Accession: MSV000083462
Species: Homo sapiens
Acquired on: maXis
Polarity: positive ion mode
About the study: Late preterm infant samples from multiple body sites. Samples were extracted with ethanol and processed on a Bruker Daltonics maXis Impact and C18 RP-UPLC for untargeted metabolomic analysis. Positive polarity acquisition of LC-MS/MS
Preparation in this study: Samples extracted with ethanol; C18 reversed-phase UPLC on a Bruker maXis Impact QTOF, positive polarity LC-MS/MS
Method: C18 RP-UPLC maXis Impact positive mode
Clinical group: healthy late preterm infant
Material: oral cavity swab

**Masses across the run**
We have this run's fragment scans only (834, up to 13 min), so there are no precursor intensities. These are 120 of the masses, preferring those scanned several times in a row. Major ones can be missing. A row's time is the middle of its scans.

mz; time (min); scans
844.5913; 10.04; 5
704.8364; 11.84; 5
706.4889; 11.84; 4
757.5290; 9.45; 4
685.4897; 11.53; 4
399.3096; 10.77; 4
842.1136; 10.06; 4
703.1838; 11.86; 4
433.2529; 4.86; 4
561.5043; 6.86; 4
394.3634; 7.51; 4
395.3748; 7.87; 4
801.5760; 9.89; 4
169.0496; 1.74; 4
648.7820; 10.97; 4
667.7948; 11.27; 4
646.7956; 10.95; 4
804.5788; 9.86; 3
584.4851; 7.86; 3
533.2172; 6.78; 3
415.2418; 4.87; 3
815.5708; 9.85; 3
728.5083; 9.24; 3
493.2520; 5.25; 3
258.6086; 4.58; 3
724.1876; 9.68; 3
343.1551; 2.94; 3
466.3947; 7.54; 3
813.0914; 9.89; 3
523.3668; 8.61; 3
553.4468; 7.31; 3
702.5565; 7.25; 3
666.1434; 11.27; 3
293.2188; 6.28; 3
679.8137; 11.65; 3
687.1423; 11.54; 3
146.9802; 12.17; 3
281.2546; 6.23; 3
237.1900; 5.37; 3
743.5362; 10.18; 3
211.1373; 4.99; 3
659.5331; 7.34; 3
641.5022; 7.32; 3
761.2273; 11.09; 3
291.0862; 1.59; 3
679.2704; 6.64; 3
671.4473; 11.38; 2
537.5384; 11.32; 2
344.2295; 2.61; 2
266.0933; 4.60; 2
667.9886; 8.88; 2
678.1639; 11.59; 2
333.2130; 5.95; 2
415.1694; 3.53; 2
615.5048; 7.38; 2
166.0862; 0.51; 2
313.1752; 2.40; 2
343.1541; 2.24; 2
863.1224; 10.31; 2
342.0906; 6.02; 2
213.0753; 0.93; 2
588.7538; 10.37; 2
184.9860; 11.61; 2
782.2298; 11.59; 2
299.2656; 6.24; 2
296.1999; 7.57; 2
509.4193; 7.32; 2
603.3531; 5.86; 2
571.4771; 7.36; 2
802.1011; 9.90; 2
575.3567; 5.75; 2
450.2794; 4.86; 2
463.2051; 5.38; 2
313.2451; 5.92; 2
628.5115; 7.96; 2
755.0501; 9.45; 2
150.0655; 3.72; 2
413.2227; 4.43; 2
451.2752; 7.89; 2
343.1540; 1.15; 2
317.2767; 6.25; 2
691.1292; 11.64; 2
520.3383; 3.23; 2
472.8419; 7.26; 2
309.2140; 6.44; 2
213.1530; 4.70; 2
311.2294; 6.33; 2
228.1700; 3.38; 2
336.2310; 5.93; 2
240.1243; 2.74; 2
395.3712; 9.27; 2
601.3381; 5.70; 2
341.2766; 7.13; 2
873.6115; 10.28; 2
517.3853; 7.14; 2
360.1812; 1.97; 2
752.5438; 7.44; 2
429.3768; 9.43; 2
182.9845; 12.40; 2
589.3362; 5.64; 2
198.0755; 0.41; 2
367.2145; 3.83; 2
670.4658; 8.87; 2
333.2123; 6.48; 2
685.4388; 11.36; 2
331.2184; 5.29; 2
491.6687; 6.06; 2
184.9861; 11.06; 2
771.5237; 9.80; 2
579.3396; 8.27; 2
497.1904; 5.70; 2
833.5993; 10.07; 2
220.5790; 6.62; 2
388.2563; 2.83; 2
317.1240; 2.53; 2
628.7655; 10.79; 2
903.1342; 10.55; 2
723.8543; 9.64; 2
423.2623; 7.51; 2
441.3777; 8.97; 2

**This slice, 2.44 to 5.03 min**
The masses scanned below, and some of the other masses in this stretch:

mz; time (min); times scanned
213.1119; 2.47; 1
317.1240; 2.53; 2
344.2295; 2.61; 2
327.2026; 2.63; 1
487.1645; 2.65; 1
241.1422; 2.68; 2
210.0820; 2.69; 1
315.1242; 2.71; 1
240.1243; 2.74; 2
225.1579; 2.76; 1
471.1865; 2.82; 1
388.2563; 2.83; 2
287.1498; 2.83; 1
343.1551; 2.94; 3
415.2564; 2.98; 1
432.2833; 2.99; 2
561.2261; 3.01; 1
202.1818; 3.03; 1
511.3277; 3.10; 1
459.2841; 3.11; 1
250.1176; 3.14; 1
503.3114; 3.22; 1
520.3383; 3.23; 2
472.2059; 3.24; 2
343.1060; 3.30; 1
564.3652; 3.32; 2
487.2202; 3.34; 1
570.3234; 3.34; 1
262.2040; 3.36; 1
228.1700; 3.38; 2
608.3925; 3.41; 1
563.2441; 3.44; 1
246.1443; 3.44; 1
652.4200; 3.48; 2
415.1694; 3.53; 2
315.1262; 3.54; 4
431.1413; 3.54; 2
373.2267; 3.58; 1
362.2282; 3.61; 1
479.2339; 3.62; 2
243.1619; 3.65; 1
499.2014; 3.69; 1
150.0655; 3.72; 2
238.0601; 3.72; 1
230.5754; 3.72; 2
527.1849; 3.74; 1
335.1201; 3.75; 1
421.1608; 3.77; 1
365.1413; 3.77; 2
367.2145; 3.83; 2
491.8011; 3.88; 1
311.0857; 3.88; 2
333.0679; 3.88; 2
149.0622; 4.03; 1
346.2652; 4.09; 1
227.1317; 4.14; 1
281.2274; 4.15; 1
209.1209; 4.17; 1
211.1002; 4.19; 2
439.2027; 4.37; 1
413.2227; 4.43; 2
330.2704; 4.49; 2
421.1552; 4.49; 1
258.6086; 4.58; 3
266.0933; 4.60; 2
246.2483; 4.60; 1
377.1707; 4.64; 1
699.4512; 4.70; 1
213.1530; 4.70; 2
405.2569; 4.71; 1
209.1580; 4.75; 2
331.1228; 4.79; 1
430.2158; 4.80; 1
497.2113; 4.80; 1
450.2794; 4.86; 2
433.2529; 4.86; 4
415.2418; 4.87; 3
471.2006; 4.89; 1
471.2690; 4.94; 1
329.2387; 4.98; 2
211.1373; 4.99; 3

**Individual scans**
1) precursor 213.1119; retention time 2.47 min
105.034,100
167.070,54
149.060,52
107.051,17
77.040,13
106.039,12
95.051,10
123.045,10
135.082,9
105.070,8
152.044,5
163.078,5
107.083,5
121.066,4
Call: Neutral losses: C2H6O to 167.070. Assigned ions: 167.070 C9H11O3+, 149.060 C9H9O2+, 107.051 C7H7O+, 105.034 C7H5O+. Ion C11H17O4+, likely [M+H]+ of C11H16O4; structure open. Confidence 0.86.
Possible structures for C11H16O4 [M+H]+ (probability): 4-(3-hydroxypropyl)-2,6-dimethoxyphenol, COc1cc(CCCO)cc(OC)c1O, p=0.11; 2-[2-hydroxyethoxy(phenyl)methoxy]ethanol, OCCOC(OCCO)c1ccccc1, p=0.04; none of these, p=0.85

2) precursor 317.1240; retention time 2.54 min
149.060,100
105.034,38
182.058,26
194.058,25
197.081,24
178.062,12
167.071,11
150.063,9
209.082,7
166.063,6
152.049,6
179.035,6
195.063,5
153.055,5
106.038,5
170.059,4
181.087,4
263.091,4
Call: Best ion formula, uncertain: C14H21O8+. This spectrum alone may not be enough to confirm it. Confidence 0.66.

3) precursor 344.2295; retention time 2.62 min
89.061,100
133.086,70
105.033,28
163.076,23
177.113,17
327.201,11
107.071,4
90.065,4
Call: Neutral losses: NH3 to 327.201. Assigned ions: 133.086 C6H13O3+, 89.061 C4H9O2+. [M+NH4]+ of C14H30O8, probably heptaethylene glycol, OCCOCCOCCOCCOCCOCCOCCO. Confidence 0.87.
Possible structures for C14H30O8 [M+NH4]+ (probability): heptaethylene glycol, OCCOCCOCCOCCOCCOCCOCCO, p=0.87; none of these, p=0.13

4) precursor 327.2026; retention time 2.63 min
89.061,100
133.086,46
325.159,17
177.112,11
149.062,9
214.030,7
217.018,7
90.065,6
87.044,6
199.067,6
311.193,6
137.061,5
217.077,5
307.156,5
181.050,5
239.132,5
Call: Elutes with scan 3, and the two masses fit one molecule, C14H30O8, as [M+NH4]+ there and [M+H]+ here. [M+H]+ of C14H30O8: heptaethylene glycol, OCCOCCOCCOCCOCCOCCOCCO. Confidence 0.95.
Possible structures for C14H30O8 [M+H]+ (probability): heptaethylene glycol, OCCOCCOCCOCCOCCOCCOCCO, p=0.95; none of these, p=0.05

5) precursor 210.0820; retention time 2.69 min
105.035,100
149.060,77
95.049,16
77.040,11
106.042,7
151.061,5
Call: Best ion formula, uncertain: C11H13O4+. The selected precursor is its M+1 isotope peak. Confidence 0.78.

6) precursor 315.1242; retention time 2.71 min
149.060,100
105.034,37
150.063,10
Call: Likely Diethylene glycol dibenzoate, O=C(OCCOCCOC(=O)c1ccccc1)c1ccccc1 or a close isomer (C18H18O5, [M+H]+). Confidence 0.89.
Possible structures for C18H18O5 [M+H]+ (probability): Diethylene glycol dibenzoate, O=C(OCCOCCOC(=O)c1ccccc1)c1ccccc1, p=0.48; none of these, p=0.52

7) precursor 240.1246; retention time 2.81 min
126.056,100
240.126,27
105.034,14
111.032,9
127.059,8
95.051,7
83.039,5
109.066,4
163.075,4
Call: Ion C12H18NO4+, likely [M+H]+ of C12H17NO4; structure open. Confidence 0.73.

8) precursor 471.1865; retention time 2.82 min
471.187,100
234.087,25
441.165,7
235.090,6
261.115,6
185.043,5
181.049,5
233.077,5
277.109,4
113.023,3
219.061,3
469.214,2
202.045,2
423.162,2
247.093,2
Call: Ion C20H32NaO11+, likely [M+Na]+ of C20H32O11; structure open. A better scan would help confirm this. Confidence 0.87.
Possible structures for C20H32O11 [M+Na]+ (probability): COc1cc(OC(CO)COC2OC(CO)C(O)C(O)C2O)c(OC)cc1CCCO, p=0.25; COc1cc(CCCO)cc(OC)c1OC(CO)COC1OC(CO)C(O)C(O)C1O (in silico), p=0.11; none of these, p=0.64

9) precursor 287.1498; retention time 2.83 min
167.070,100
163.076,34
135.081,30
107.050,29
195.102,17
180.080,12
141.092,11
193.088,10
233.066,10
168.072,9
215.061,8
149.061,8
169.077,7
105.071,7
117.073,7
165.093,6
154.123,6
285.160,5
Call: Neutral losses: C6H10O4 to 141.092. Assigned product ions: 195.102 C11H15O3+, 193.088 C11H13O3+, 167.070 C9H11O3+, 141.092 C8H13O2+, 135.081 C9H11O+, 107.050 C7H7O+. Tentatively COc1cc(CCCO)cc(OC)c1OC(CO)CO (C14H22O6, [M+H]+). Confidence 0.63.
Possible structures for C14H22O6 [M+H]+ (probability): COc1cc(CCCO)cc(OC)c1OC(CO)CO, p=0.63; none of these, p=0.37

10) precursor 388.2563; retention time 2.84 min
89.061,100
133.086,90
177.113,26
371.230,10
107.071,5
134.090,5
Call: Neutral losses: NH3 to 371.230. [M+NH4]+ of C16H34O9, probably Octaethylene glycol, OCCOCCOCCOCCOCCOCCOCCOCCO. Confidence 0.88.
Possible structures for C16H34O9 [M+NH4]+ (probability): Octaethylene glycol, OCCOCCOCCOCCOCCOCCOCCOCCO, p=0.88; none of these, p=0.12

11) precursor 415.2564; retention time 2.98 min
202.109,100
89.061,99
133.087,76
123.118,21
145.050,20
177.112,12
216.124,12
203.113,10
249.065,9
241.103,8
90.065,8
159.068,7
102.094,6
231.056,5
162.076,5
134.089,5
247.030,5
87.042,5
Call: Composition C18H39O10+; not identified further. Confidence 1.00.

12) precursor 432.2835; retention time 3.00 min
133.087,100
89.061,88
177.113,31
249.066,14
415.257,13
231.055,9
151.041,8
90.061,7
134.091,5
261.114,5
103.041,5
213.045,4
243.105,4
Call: Neutral losses: NH3 to 415.257. [M+NH4]+ of C18H38O10, probably Nonaethylene glycol, OCCOCCOCCOCCOCCOCCOCCOCCOCCO. Confidence 0.83.
Possible structures for C18H38O10 [M+NH4]+ (probability): Nonaethylene glycol, OCCOCCOCCOCCOCCOCCOCCOCCOCCO, p=0.83; none of these, p=0.17

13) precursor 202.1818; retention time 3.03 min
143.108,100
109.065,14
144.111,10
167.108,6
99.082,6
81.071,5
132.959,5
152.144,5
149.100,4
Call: Neutral losses: C3H9N to 143.108. Ion C11H24NO2+, likely [M]+ of C11H24NO2; structure open. A better scan would help confirm this. Confidence 0.83.
Possible structures for C11H24NO2 [M]+ (probability): Hexanoylcholine, CCCCCC(=O)OCC[N+](C)(C)C, p=0.41; none of these, p=0.59

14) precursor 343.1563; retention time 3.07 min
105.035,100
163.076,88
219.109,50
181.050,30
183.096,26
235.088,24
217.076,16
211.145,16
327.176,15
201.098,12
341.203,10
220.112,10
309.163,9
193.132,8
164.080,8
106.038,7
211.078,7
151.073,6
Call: [M+H]+ of C20H22O5; a weak lead is Di(propylene glycol) dibenzoate, CC(COCC(C)OC(=O)c1ccccc1)OC(=O)c1ccccc1 or something close to it. Confidence 0.59.
Possible structures for C20H22O5 [M+H]+ (probability): Di(propylene glycol) dibenzoate, CC(COCC(C)OC(=O)c1ccccc1)OC(=O)c1ccccc1, p=0.44; 2-(2-benzoyloxypropoxy)propyl benzoate, CC(COC(=O)c1ccccc1)OCC(C)OC(=O)c1ccccc1, p=0.23; 3-(3-benzoyloxypropoxy)propyl benzoate, O=C(OCCCOCCCOC(=O)c1ccccc1)c1ccccc1, p=0.10; 3-(2-benzoyloxypropoxy)propyl benzoate, CC(COCCCOC(=O)c1ccccc1)OC(=O)c1ccccc1, p=0.04; none of these, p=0.19

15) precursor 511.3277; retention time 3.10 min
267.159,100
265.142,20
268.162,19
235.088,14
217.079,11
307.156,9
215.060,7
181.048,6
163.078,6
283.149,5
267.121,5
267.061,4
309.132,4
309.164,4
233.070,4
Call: Composition C26H48NaO8+; not identified further. A better scan would help confirm this. Confidence 0.96.

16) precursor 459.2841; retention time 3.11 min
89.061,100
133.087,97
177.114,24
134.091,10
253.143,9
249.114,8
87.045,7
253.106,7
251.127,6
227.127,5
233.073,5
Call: [M+H]+ of C20H42O11, probably decaethylene glycol, OCCOCCOCCOCCOCCOCCOCCOCCOCCOCCO. Confidence 0.88. Class: Organooxygen compounds.
Possible structures for C20H42O11 [M+H]+ (probability): decaethylene glycol, OCCOCCOCCOCCOCCOCCOCCOCCOCCOCCO, p=0.88; none of these, p=0.12

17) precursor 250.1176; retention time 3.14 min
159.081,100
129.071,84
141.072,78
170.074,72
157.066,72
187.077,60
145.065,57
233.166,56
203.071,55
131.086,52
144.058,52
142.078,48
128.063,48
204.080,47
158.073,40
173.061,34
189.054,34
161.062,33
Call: Best ion formula, uncertain: C14H17O4+. The selected precursor is its M+1 isotope peak. Confidence 0.68.

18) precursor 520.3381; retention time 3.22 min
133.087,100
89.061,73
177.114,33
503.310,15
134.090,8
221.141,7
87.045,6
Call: Neutral losses: NH3 to 503.310. [M+NH4]+ of C22H46O12, probably undecaethylene glycol, OCCOCCOCCOCCOCCOCCOCCOCCOCCOCCOCCO. Confidence 0.85.
Possible structures for C22H46O12 [M+NH4]+ (probability): undecaethylene glycol, OCCOCCOCCOCCOCCOCCOCCOCCOCCOCCOCCO, p=0.85; none of these, p=0.15

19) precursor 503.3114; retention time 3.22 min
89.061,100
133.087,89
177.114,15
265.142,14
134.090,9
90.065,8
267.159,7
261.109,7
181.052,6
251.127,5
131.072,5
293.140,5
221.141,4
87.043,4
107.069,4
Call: Comes out with scan 18, and the two masses fit one molecule, C22H46O12, as [M+NH4]+ there and [M+H]+ here. Assigned product ions: 265.142 C15H21O4+, 177.114 C8H17O4+, 133.087 C6H13O3+, 89.061 C4H9O2+. [M+H]+ of C22H46O12: undecaethylene glycol, OCCOCCOCCOCCOCCOCCOCCOCCOCCOCCOCCO. Confidence 0.93. Class: Organooxygen compounds.
Possible structures for C22H46O12 [M+H]+ (probability): undecaethylene glycol, OCCOCCOCCOCCOCCOCCOCCOCCOCCOCCOCCO, p=0.93; none of these, p=0.07

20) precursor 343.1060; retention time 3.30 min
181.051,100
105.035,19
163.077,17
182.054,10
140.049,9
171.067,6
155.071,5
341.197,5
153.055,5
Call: Neutral losses: C6H10O5 to 181.051. [M+H-H2O]+ of C15H20O10; a weak lead is COc1cc(C(=O)OCC2OC(O)C(O)C(O)C2O)cc(OC)c1O or something close to it. Confidence 0.51.
Possible structures for C15H20O10 [M+H-H2O]+ (probability): COc1cc(C(=O)OCC2OC(O)C(O)C(O)C2O)cc(OC)c1O, p=0.30; Benzoic acid + 1O, 2MeO, O-Hex, COc1cc(C(=O)OC2OC(CO)C(O)C(O)C2O)cc(OC)c1O, p=0.08; COc1cc(C(=O)OC2C(O)OC(CO)C(O)C2O)cc(OC)c1O, p=0.05; COc1cc(C(=O)OC2C(O)C(O)OC(CO)C2O)cc(OC)c1O (in silico), p=0.04; none of these, p=0.53

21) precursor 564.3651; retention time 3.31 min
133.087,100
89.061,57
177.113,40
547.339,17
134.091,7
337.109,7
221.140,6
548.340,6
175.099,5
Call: Neutral losses: NH3 to 547.339. [M+NH4]+ of C24H50O13; a weak lead is dodecaethylene glycol, OCCOCCOCCOCCOCCOCCOCCOCCOCCOCCOCCOCCO or something close to it. A better scan would help confirm this. Confidence 0.60.
Possible structures for C24H50O13 [M+NH4]+ (probability): dodecaethylene glycol, OCCOCCOCCOCCOCCOCCOCCOCCOCCOCCOCCOCCO, p=0.38; none of these, p=0.62

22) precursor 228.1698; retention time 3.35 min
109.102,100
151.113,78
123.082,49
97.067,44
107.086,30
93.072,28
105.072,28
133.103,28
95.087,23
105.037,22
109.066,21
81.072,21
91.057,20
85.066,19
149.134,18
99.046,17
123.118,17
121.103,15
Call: Ion C13H23O3+, likely [M+H]+ of C13H22O3; structure open. The selected precursor is its M+1 isotope peak. Confidence 0.74.

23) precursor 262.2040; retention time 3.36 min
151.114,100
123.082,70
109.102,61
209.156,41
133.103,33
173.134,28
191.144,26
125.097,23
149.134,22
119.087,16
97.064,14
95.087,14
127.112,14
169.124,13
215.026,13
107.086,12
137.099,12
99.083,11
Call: Peaks explained: 151.114 C10H15O+, 123.082 C8H11O+, 109.102 C8H13+. Ion C13H28NO4+, likely [M+NH4]+ of C13H24O4; structure open. Confidence 0.86.

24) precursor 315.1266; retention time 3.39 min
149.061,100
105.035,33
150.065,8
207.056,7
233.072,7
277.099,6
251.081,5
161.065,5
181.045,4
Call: Fragment formulas: 149.061 C9H9O2+, 105.035 C7H5O+. Likely Diethylene glycol dibenzoate, O=C(OCCOCCOC(=O)c1ccccc1)c1ccccc1 or a close isomer (C18H18O5, [M+H]+). Confidence 0.84.
Possible structures for C18H18O5 [M+H]+ (probability): Diethylene glycol dibenzoate, O=C(OCCOCCOC(=O)c1ccccc1)c1ccccc1, p=0.46; none of these, p=0.54

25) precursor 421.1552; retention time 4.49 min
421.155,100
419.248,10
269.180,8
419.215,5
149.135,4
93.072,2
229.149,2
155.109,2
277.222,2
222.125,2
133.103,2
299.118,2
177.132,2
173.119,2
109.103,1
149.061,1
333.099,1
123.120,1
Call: Small ions: 155.109 C9H15O2+, 109.103 C8H13+.

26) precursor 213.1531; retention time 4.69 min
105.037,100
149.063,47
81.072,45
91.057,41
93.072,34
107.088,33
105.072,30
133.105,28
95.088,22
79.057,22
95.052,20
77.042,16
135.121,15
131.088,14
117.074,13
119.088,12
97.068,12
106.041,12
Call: Not annotated.

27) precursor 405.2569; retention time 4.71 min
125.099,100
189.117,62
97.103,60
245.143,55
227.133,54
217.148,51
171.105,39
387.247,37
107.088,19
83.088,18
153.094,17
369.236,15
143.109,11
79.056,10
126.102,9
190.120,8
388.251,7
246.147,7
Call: Neutral losses: H2O to 387.247, 2 H2O to 369.236.

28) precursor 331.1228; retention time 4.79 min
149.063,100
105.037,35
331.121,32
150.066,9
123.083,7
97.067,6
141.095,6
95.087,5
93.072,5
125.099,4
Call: Small ions: 97.067 C6H9O+, 95.087 C7H11+.

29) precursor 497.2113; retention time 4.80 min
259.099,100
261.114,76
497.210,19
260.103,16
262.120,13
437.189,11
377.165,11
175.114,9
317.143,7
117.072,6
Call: Neutral losses: C2H4O2 to 437.189. Ranked ion formulas (unconfirmed): C27H33N2O5S+ 0.12.

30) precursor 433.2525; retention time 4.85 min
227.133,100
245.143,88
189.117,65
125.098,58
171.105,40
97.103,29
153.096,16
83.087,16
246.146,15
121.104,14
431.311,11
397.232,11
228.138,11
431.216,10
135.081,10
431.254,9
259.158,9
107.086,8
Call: Neutral losses: 2 H2O to 397.232. Small ions: 83.087 C6H11+.

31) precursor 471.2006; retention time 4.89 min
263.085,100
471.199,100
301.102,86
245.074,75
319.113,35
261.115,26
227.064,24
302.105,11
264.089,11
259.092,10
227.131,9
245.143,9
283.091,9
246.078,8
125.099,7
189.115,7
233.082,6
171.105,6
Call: Best ion formula, uncertain: C24H32NaO8+. A better scan would help confirm this.

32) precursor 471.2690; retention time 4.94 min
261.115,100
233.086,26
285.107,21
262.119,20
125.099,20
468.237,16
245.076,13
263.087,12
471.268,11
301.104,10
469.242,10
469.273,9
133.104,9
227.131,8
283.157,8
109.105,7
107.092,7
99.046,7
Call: Best ion formula, uncertain: C26H40NaO6+. This ion alone may not settle the call.

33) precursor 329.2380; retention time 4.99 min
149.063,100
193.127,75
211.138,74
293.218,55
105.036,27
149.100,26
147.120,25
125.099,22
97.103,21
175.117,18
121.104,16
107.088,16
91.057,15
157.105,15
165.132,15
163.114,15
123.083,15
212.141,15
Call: Neutral losses: 2 H2O to 293.218. Small ions: 97.103 C7H13+.

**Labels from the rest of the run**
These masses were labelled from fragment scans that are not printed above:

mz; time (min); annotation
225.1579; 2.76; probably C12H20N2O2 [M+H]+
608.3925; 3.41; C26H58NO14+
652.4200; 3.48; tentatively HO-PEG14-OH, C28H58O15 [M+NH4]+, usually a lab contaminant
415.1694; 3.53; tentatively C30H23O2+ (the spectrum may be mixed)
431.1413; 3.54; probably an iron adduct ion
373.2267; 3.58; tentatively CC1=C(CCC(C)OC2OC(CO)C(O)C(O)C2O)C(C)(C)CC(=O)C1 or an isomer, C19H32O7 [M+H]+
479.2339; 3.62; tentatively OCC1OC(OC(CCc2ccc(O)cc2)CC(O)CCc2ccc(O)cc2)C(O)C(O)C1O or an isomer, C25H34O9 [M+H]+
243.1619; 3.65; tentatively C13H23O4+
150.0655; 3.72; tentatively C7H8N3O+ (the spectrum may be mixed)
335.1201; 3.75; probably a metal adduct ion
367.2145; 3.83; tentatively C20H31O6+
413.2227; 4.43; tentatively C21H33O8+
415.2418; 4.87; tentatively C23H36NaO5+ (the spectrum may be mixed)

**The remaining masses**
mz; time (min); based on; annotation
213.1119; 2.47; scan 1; probably C11H16O4 [M+H]+
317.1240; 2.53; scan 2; tentatively C14H21O8+
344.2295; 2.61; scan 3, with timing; probably [M+NH4]+ of the molecule that gives 327.2026 (heptaethylene glycol), usually a lab contaminant
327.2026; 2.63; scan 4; heptaethylene glycol, C14H30O8 [M+H]+, usually a lab contaminant
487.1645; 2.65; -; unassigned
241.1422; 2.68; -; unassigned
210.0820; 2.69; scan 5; perhaps an isotope peak of C11H13O4+
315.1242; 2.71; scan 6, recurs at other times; likely Diethylene glycol dibenzoate or an isomer, C18H18O5 [M+H]+, usually a lab contaminant (perhaps background, or a peak's tail)
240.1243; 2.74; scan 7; probably C12H17NO4 [M+H]+
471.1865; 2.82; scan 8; probably C20H32O11 [M+Na]+
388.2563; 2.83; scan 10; likely Octaethylene glycol, C16H34O9 [M+NH4]+, usually a lab contaminant
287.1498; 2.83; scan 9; tentatively COc1cc(CCCO)cc(OC)c1OC(CO)CO, C14H22O6 [M+H]+
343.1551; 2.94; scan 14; tentatively Di(propylene glycol) dibenzoate or an isomer, C20H22O5 [M+H]+, usually a lab contaminant
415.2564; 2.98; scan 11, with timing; probably [M+H]+ of the molecule that gives 432.2833 (likely Nonaethylene glycol), usually a lab contaminant
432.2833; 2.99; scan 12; likely Nonaethylene glycol, C18H38O10 [M+NH4]+, usually a lab contaminant
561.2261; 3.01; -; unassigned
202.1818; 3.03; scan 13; probably C11H24NO2 [M]+
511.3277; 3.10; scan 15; probably C26H48NaO8+
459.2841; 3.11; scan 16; likely decaethylene glycol, C20H42O11 [M+H]+, usually a lab contaminant
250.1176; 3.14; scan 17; perhaps an isotope peak of C14H17O4+
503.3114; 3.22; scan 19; undecaethylene glycol, C22H46O12 [M+H]+, usually a lab contaminant
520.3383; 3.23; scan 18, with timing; probably [M+NH4]+ of the molecule that gives 503.3114 (undecaethylene glycol), usually a lab contaminant
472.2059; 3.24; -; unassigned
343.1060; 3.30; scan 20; tentatively COc1cc(C(=O)OCC2OC(O)C(O)C(O)C2O)cc(OC)c1O or an isomer, C15H20O10 [M+H-H2O]+
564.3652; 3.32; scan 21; tentatively dodecaethylene glycol or an isomer, C24H50O13 [M+NH4]+, usually a lab contaminant
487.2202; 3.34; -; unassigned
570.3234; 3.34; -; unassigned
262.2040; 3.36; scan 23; probably C13H24O4 [M+NH4]+
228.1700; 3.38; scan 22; perhaps an isotope peak of C13H23O3+
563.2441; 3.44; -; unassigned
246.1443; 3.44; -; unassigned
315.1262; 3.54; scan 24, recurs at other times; likely Diethylene glycol dibenzoate or an isomer, C18H18O5 [M+H]+, usually a lab contaminant (perhaps background, or a peak's tail)
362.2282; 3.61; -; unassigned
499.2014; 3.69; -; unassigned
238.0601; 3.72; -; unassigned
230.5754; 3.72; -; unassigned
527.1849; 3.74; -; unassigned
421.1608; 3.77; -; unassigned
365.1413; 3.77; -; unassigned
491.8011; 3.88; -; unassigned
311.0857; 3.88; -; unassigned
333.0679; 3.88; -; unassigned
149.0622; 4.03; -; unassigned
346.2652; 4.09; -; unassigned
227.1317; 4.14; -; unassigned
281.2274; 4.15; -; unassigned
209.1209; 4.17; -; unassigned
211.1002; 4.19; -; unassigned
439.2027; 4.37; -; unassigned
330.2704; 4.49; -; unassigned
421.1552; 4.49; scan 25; unassigned
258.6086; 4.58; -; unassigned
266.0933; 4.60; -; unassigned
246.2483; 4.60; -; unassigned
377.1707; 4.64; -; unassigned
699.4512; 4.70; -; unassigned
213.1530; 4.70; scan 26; unassigned
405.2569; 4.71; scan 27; unassigned
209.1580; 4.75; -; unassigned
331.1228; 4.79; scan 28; unassigned
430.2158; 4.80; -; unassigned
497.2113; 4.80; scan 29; unassigned
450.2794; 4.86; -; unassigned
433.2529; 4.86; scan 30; unassigned
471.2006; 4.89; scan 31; tentatively C24H32NaO8+
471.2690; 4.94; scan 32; tentatively C26H40NaO6+
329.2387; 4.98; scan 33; unassigned
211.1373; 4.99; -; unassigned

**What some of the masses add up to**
- At 2.63 min, 2 masses probably come from one molecule, heptaethylene glycol (C14H30O8), usually a lab contaminant: 327.2026 [M+H]+ and 344.2295 [M+NH4]+.
- At 2.99 min, 2 masses probably come from one molecule, likely Nonaethylene glycol (C18H38O10), usually a lab contaminant: 432.2833 [M+NH4]+ and 415.2564 [M+H]+.
- At 3.22 min, 2 masses probably come from one molecule, undecaethylene glycol (C22H46O12), usually a lab contaminant: 503.3114 [M+H]+ and 520.3383 [M+NH4]+.